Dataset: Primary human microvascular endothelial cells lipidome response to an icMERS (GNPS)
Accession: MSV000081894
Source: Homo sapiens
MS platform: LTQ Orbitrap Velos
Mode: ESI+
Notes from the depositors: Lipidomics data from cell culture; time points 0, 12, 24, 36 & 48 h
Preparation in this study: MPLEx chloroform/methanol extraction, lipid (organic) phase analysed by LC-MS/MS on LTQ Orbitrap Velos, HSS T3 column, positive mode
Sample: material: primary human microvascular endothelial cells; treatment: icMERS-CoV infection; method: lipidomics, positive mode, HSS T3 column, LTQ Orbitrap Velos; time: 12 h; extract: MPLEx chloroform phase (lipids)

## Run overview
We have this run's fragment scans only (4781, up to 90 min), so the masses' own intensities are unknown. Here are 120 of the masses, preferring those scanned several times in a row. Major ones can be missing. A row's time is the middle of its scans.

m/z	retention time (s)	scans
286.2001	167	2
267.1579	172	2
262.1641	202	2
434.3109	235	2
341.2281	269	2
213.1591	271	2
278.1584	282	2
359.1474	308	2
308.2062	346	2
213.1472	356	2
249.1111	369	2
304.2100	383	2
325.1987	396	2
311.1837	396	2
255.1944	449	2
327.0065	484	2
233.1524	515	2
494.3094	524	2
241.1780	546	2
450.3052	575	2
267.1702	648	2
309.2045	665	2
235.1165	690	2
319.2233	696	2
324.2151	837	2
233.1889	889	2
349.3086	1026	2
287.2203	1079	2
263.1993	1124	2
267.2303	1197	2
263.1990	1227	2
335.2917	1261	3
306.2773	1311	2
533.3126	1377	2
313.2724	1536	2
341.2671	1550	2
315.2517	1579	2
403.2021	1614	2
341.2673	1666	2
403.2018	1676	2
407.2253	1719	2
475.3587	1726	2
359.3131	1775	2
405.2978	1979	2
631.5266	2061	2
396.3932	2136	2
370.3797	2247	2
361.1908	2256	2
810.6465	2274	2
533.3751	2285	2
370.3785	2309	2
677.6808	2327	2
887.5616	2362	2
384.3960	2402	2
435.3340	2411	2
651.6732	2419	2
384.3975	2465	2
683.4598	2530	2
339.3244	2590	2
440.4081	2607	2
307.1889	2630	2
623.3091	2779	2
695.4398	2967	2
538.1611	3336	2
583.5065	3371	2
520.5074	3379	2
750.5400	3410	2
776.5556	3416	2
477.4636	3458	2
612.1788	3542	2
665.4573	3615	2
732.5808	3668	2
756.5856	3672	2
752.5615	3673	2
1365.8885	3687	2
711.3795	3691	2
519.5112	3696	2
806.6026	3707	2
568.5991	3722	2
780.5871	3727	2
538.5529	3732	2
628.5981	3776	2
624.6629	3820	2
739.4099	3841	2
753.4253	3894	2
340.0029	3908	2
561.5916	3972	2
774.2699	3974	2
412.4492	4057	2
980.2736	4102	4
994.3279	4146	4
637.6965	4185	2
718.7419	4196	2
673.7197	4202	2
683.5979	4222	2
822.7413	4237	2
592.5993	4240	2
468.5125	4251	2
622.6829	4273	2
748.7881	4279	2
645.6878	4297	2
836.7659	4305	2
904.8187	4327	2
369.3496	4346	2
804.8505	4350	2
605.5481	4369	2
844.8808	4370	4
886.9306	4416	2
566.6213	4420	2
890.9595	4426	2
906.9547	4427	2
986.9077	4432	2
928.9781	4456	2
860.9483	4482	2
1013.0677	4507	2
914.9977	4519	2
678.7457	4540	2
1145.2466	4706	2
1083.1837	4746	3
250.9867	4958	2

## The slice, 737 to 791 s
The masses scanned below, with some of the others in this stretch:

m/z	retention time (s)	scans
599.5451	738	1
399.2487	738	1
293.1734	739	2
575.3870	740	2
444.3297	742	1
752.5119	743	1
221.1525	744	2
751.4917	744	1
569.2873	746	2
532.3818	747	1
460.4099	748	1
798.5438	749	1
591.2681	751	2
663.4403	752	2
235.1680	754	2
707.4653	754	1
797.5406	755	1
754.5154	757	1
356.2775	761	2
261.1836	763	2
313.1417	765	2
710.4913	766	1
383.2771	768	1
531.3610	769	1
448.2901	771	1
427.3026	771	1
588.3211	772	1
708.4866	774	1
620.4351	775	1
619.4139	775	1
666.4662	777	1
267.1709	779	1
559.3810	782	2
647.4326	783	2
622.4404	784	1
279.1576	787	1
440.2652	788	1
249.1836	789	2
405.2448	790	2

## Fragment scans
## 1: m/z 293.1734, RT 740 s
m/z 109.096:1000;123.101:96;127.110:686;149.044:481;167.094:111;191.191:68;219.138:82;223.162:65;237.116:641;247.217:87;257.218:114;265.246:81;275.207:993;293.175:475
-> Best ion formula, uncertain: C17H25O4+. Much of the strong signal is not assigned to this ion.

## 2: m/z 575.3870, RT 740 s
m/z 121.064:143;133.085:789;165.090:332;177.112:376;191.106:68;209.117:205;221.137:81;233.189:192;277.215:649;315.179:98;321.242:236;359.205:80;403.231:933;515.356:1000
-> Formula candidates: C29H55N2O9+, score 0.30.

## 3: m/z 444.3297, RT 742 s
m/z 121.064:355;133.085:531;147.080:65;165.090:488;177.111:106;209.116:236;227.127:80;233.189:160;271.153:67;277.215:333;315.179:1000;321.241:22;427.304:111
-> Likely CC(C)(C)CC(C)(C)c1ccc(OCCOCCOCCOCCOCCO)cc1 (C24H42O6, [M+NH4]+).
Chance of each structure for C24H42O6 [M+NH4]+: CC(C)(C)CC(C)(C)c1ccc(OCCOCCOCCOCCOCCO)cc1: 71%; CCCCCC(C)(C)c1ccc(OCCOCCOCCOCCOCCO)cc1: 4%; something else: 25%
Peaks: m/z 121.064 C8H9O+; m/z 147.080 C10H11O+; m/z 165.090 C10H13O2+; m/z 209.116 C12H17O3+; m/z 227.127 C12H19O4+; m/z 233.189 C16H25O+ (*CCOc1ccc(C(C)(C)CC(C)(C)C)cc1); m/z 271.153 C14H23O5+; m/z 315.179 C16H27O6+ (*c1ccc(OCCOCCOCCOCCOCCO)cc1); m/z 427.304 C24H43O6+ (NH3 lost)

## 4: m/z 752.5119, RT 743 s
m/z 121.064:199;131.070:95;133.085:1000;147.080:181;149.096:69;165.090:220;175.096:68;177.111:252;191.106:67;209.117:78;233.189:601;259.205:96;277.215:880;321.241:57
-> Tentatively CC(C)(C)CC(C)(C)c1ccc(OCCOCCOCCOCCOCCOCCOCCOCCOCCOCCOCCOCCO)cc1 or a related isomer (C38H70O13, [M+NH4]+).
Chance of each structure for C38H70O13 [M+NH4]+: CC(C)(C)CC(C)(C)c1ccc(OCCOCCOCCOCCOCCOCCOCCOCCOCCOCCOCCOCCO)cc1: 25%; CCCCCCCCc1ccc(OCCOCCOCCOCCOCCOCCOCCOCCOCCOCCOCCOCCO)cc1: 17%; something else: 58%
Peaks: m/z 121.064 C8H9O+; m/z 131.070 C6H11O3+; m/z 133.085 C6H13O3+; m/z 147.080 C10H11O+; m/z 149.096 C10H13O+; m/z 165.090 C10H13O2+; m/z 175.096 C8H15O4+; m/z 177.111 C8H17O4+; m/z 191.106 C12H15O2+; m/z 209.117 C12H17O3+; m/z 233.189 C16H25O+; m/z 259.205 C18H27O+; m/z 277.215 C18H29O2+; m/z 321.241 C20H33O3+

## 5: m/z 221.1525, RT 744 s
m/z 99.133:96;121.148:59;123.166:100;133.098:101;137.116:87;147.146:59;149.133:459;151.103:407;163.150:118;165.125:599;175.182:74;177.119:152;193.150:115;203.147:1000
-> Composition C14H21O2+; not identified further. This scan alone may not settle the call. Much of the strong signal is not assigned to this ion.

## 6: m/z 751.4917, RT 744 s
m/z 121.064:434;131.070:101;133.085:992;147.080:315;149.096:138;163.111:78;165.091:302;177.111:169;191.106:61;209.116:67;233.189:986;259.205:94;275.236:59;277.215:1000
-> Small ions: 163.111 C11H15O+, 131.070 C6H11O3+. Formula candidates: C49H67O6+, score 0.14; C42H71O11+, score 0.10; C37H71N2O13+, score 0.08.

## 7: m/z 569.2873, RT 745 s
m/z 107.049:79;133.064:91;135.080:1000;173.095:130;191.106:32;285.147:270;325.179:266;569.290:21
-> Tentatively CC(C)(c1ccc(O)cc1)c1ccc(OCC(O)COc2ccc(C(C)(C)c3ccc(OCC4CO4)cc3)cc2)cc1 or a related isomer (C36H40O6, [M+H]+).
Peaks: m/z 107.049 C7H7O+; m/z 133.064 C9H9O+; m/z 135.080 C9H11O+; m/z 173.095 C12H13O+; m/z 285.147 C18H21O3+; m/z 325.179 C21H25O3+; m/z 569.290 precursor

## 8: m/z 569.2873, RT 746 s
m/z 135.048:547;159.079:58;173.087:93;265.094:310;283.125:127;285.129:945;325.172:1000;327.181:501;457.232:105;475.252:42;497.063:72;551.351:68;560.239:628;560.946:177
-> Best ion formula, uncertain: C36H41O6+. This scan alone may not settle the call. Much of the strong signal is not assigned to this ion.

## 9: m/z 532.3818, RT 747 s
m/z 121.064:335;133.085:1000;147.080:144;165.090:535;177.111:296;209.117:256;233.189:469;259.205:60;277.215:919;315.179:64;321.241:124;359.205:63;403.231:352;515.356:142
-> Likely CC(C)(C)CC(C)(C)c1ccc(OCCOCCOCCOCCOCCOCCOCCO)cc1 (C28H50O8, [M+NH4]+). Class: Benzene and substituted derivatives.
Chance of each structure for C28H50O8 [M+NH4]+: CC(C)(C)CC(C)(C)c1ccc(OCCOCCOCCOCCOCCOCCOCCO)cc1: 74%; something else: 26%
Peaks: m/z 121.064 C8H9O+; m/z 147.080 C10H11O+; m/z 165.090 C10H13O2+; m/z 209.117 C12H17O3+; m/z 233.189 C16H25O+ (*CCOc1ccc(C(C)(C)CC(C)(C)C)cc1); m/z 259.205 C18H27O+; m/z 277.215 C18H29O2+ (*CCOCCOc1ccc(C(C)(C)CC(C)(C)C)cc1); m/z 315.179 C16H27O6+; m/z 359.205 C18H31O7+; m/z 403.231 C20H35O8+ (*c1ccc(OCCOCCOCCOCCOCCOCCOCCO)cc1); m/z 515.356 C28H51O8+ (NH3 lost)

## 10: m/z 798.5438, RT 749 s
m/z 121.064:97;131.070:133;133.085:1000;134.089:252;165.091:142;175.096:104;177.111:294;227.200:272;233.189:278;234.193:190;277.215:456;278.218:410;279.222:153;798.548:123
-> Best ion formula, uncertain: C40H78NO14+. What was isolated is the M+2 isotope of that ion.

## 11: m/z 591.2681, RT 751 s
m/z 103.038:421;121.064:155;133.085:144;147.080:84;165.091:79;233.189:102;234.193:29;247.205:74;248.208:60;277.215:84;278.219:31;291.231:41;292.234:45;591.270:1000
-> Best ion formula, uncertain: C36H40NaO6+. This ion alone may not settle the call.
Peaks: m/z 103.038 C4H7O3+; m/z 121.064 C8H9O+; m/z 147.080 C10H11O+; m/z 165.091 C10H13O2+; m/z 233.189 C16H25O+; m/z 247.205 C17H27O+; m/z 277.215 C18H29O2+; m/z 291.231 C19H31O2+; m/z 591.270 precursor

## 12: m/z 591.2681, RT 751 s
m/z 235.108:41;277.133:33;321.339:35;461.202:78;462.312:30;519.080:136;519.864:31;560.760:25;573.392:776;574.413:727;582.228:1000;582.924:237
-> Best ion formula, uncertain: C36H40NaO6+. This ion alone may not settle the call. Much of the strong signal is not assigned to this ion.

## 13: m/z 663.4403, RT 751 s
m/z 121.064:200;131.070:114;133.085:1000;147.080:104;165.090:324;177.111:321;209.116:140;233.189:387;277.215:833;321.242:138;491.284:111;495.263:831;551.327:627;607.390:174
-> Formula candidates: C33H63N2O11+, score 0.10.

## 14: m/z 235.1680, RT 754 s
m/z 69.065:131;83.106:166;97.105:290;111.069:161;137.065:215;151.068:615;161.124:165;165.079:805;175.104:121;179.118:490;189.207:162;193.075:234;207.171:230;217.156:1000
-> Best ion formula, uncertain: C15H23O2+. Much of the strong signal is not assigned to this ion.

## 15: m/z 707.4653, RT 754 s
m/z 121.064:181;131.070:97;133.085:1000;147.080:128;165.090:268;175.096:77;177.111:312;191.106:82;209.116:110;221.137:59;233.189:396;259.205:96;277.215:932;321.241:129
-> Small ions: 131.070 C6H11O3+. Formula candidates: C47H63O5+, score 0.26; C35H67N2O12+, score 0.11.

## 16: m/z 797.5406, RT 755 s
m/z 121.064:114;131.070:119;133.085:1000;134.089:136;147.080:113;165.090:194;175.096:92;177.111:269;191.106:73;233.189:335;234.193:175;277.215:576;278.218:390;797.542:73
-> Best ion formula, uncertain: C40H78NO14+. What was isolated is the M+1 isotope of that ion.

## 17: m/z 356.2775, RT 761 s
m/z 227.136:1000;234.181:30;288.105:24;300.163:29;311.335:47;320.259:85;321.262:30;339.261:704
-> Composition C20H38NO4+; not identified further. This scan alone may not settle the call. Much of the strong signal is not assigned to this ion.

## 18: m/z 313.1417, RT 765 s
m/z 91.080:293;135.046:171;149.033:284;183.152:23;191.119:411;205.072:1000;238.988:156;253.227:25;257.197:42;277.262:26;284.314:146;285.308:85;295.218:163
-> Composition C19H21O4+; not identified further. This scan alone may not settle the call. Much of the strong signal is not assigned to this ion.

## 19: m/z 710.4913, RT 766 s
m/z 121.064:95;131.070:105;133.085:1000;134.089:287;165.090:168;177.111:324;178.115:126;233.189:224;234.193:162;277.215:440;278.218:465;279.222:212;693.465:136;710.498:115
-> Losses from the precursor: NH3 to 693.465. Small ions: 131.070 C6H11O3+.

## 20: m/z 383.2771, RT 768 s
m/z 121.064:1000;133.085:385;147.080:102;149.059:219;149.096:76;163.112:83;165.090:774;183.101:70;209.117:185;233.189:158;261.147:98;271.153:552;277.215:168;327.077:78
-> Likely Triton X-45(n=4), CC(C)(C)CC(C)(C)c1ccc(OCCOCCOCCOCCO)cc1 (C22H38O5, [M+H]+).
Chance of each structure for C22H38O5 [M+H]+: Triton X-45(n=4), CC(C)(C)CC(C)(C)c1ccc(OCCOCCOCCOCCO)cc1: 75%; something else: 25%
Peaks: m/z 121.064 C8H9O+; m/z 147.080 C10H11O+; m/z 149.059 C9H9O2+; m/z 149.096 C10H13O+; m/z 163.112 C11H15O+; m/z 165.090 C10H13O2+; m/z 183.101 C10H15O3+; m/z 209.117 C12H17O3+; m/z 233.189 C16H25O+ (*CCOc1ccc(C(C)(C)CC(C)(C)C)cc1); m/z 271.153 C14H23O5+ (*c1ccc(OCCOCCOCCOCCO)cc1); m/z 277.215 C18H29O2+ (*CCOCCOc1ccc(C(C)(C)CC(C)(C)C)cc1)

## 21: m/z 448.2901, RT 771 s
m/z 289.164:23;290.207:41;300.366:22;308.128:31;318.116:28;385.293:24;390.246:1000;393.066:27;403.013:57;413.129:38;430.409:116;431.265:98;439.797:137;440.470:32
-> Formula candidates: C22H42NO8+, score 0.20.

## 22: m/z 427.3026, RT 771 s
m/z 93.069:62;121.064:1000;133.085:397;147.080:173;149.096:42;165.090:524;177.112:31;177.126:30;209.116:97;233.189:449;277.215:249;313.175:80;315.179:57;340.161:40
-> Tentatively CC(C)(C)CC(C)(C)c1ccc(OCCOCCOCCOCCOCCO)cc1 (C24H42O6, [M+H]+).
Chance of each structure for C24H42O6 [M+H]+: CC(C)(C)CC(C)(C)c1ccc(OCCOCCOCCOCCOCCO)cc1: 68%; CCCCCC(C)(C)c1ccc(OCCOCCOCCOCCOCCO)cc1: 4%; something else: 28%
Peaks: m/z 93.069 C7H9+; m/z 121.064 C8H9O+; m/z 147.080 C10H11O+; m/z 149.096 C10H13O+; m/z 165.090 C10H13O2+; m/z 209.116 C12H17O3+; m/z 233.189 C16H25O+; m/z 277.215 C18H29O2+; m/z 315.179 C16H27O6+

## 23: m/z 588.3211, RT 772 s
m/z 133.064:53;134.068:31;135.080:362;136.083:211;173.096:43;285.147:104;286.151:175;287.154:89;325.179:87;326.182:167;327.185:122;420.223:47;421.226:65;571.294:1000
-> Losses from the precursor: NH3 to 571.294.

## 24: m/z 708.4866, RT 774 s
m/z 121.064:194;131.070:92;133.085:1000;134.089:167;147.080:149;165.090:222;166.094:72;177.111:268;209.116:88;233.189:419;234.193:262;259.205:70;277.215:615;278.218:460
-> Likely formula C36H66O12 ([M+NH4]+, ion C36H70NO12+).
Chance of each structure for C36H66O12 [M+NH4]+: Octoxynol-11, CC(C)(C)CC(C)(C)c1ccc(OCCOCCOCCOCCOCCOCCOCCOCCOCCOCCOCCO)cc1: 44%; CCCCCCCCc1ccc(OCCOCCOCCOCCOCCOCCOCCOCCOCCOCCOCCO)cc1: 20%; something else: 36%
Peaks: m/z 121.064 C8H9O+; m/z 131.070 C6H11O3+; m/z 133.085 C6H13O3+; m/z 147.080 C10H11O+; m/z 165.090 C10H13O2+; m/z 177.111 C8H17O4+; m/z 209.116 C12H17O3+; m/z 233.189 C16H25O+; m/z 259.205 C18H27O+; m/z 277.215 C18H29O2+

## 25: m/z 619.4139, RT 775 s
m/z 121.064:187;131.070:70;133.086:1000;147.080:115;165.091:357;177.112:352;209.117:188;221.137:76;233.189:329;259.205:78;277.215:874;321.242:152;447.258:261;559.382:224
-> Small ions: 133.086 C6H13O3+. Commonly read as 133.086 (polyethylene glycol unit), though other structures fit. Formula candidates: C31H59N2O10+, score 0.25.

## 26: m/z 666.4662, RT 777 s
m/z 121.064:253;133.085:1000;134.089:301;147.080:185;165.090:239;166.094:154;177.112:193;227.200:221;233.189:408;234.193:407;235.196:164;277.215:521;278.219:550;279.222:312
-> Small ions: 133.085 C6H13O3+. Commonly read as 133.085 (polyethylene glycol unit), though other structures fit.

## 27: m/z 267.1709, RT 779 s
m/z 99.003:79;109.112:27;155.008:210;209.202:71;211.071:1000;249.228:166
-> Composition C12H28O4P+; not identified further. This scan alone may not settle the call. Much of the strong signal is not assigned to this ion.

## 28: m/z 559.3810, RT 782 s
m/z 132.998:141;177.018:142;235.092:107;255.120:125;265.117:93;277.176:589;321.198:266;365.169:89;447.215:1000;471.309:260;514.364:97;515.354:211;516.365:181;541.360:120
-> Composition C30H55O9+; not identified further. This scan alone may not settle the call. Much of the strong signal is not assigned to this ion.

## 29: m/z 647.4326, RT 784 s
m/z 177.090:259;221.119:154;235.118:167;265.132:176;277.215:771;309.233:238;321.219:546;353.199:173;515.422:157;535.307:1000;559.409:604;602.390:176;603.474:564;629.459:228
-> Composition C34H63O11+; not identified further. This scan alone may not settle the call.

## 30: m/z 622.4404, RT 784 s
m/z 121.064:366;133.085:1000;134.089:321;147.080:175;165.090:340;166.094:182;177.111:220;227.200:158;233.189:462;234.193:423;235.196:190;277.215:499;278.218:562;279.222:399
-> Best ion formula, uncertain: C32H62NO10+. What was isolated is the M+2 isotope of that ion.

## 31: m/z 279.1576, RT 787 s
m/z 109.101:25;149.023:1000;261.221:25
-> Likely formula C16H22O4 ([M+H]+, ion C16H23O4+).
Peaks: m/z 149.023 C8H5O3+

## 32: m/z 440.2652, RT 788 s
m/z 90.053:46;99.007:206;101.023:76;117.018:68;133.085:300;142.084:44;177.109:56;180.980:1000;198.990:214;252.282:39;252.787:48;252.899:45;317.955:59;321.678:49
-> Tentatively Docusate, CCCCC(CC)COC(=O)CC(C(=O)OCC(CC)CCCC)S(=O)(=O)O (C20H38O7S, [M+NH4]+). Class: Fatty Acyls.
Chance of each structure for C20H38O7S [M+NH4]+: Docusate, CCCCC(CC)COC(=O)CC(C(=O)OCC(CC)CCCC)S(=O)(=O)O: 64%; 1,4-dioctoxy-1,4-dioxobutane-2-sulfonic acid, CCCCCCCCOC(=O)CC(C(=O)OCCCCCCCC)S(=O)(=O)O: 7%; 1,4-di(octan-3-yloxy)-1,4-dioxobutane-2-sulfonic acid, CCCCCC(CC)OC(=O)CC(C(=O)OC(CC)CCCCC)S(=O)(=O)O: 4%; 4-hexadecoxy-4-oxo-3-sulfobutanoic acid, CCCCCCCCCCCCCCCCOC(=O)C(CC(=O)O)S(=O)(=O)O: 4%; 1,4-di(octan-4-yloxy)-1,4-dioxobutane-2-sulfonic acid, CCCCC(CCC)OC(=O)CC(C(=O)OC(CCC)CCCC)S(=O)(=O)O: 3%; something else: 18%
Peaks: m/z 99.007 C4H3O3+; m/z 101.023 C4H5O3+; m/z 117.018 C4H5O4+; m/z 133.085 C6H13O3+; m/z 180.980 C4H5O6S+; m/z 198.990 C4H7O7S+

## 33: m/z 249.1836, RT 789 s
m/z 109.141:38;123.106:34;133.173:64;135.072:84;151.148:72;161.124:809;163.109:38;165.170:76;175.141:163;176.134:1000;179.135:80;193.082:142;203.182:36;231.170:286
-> Composition C16H25O2+; not identified further. This scan alone may not settle the call. Much of the strong signal is not assigned to this ion.

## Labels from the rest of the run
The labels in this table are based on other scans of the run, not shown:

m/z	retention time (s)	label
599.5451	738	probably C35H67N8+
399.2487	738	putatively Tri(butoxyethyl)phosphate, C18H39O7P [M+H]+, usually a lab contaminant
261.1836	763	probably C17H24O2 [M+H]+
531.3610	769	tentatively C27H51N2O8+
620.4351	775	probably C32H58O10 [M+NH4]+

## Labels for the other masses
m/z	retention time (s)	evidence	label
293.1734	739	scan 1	tentatively C17H25O4+ (the spectrum may be mixed)
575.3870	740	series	probably a PEG-type polymer or detergent, one of a series with steps of C2H4O
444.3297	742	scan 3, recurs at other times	likely CC(C)(C)CC(C)(C)c1ccc(OCCOCCOCCOCCOCCO)cc1, C24H42O6 [M+NH4]+, usually a lab contaminant (perhaps background, or a peak's tail)
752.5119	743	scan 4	tentatively CC(C)(C)CC(C)(C)c1ccc(OCCOCCOCCOCCOCCOCCOCCOCCOCCOCCOCCOCCO)cc1 or an isomer, C38H70O13 [M+NH4]+, usually a lab contaminant
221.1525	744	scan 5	probably C14H21O2+ (the spectrum may be mixed)
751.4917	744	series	probably a PEG-type polymer or detergent, one of a series with steps of C2H4O
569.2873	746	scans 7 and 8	tentatively CC(C)(c1ccc(O)cc1)c1ccc(OCC(O)COc2ccc(C(C)(C)c3ccc(OCC4CO4)cc3)cc2)cc1 or an isomer, C36H40O6 [M+H]+, usually a lab contaminant
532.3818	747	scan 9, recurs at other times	likely CC(C)(C)CC(C)(C)c1ccc(OCCOCCOCCOCCOCCOCCOCCO)cc1, C28H50O8 [M+NH4]+, usually a lab contaminant (perhaps background, or a peak's tail)
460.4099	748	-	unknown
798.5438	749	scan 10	perhaps an isotope peak of C40H78NO14+
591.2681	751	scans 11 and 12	tentatively C36H40NaO6+
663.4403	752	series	probably a PEG-type polymer or detergent, one of a series with steps of C2H4O
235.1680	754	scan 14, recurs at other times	tentatively C15H23O2+ (the spectrum may be mixed) (perhaps background, or a peak's tail)
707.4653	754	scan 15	unknown
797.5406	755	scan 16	perhaps an isotope peak of C40H78NO14+
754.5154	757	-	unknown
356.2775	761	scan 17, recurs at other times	probably C20H38NO4+ (the spectrum may be mixed) (perhaps background, or a peak's tail)
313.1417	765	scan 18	probably C19H21O4+ (the spectrum may be mixed)
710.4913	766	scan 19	unknown
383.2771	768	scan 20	likely Triton X-45(n=4), C22H38O5 [M+H]+, usually a lab contaminant
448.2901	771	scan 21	unknown
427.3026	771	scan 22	tentatively CC(C)(C)CC(C)(C)c1ccc(OCCOCCOCCOCCOCCO)cc1, C24H42O6 [M+H]+, usually a lab contaminant
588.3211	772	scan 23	unknown
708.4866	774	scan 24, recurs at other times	probably C36H66O12 [M+NH4]+ (perhaps background, or a peak's tail)
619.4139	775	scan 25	unknown
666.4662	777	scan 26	unknown
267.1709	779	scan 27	probably C12H28O4P+ (the spectrum may be mixed)
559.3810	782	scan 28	probably C30H55O9+ (the spectrum may be mixed)
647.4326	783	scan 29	probably C34H63O11+
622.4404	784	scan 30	perhaps an isotope peak of C32H62NO10+
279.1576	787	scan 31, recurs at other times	probably C16H22O4 [M+H]+ (perhaps background, or a peak's tail)
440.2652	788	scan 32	tentatively Docusate, C20H38O7S [M+NH4]+, usually a lab contaminant
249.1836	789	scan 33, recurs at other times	probably C16H25O2+ (the spectrum may be mixed) (perhaps background, or a peak's tail)
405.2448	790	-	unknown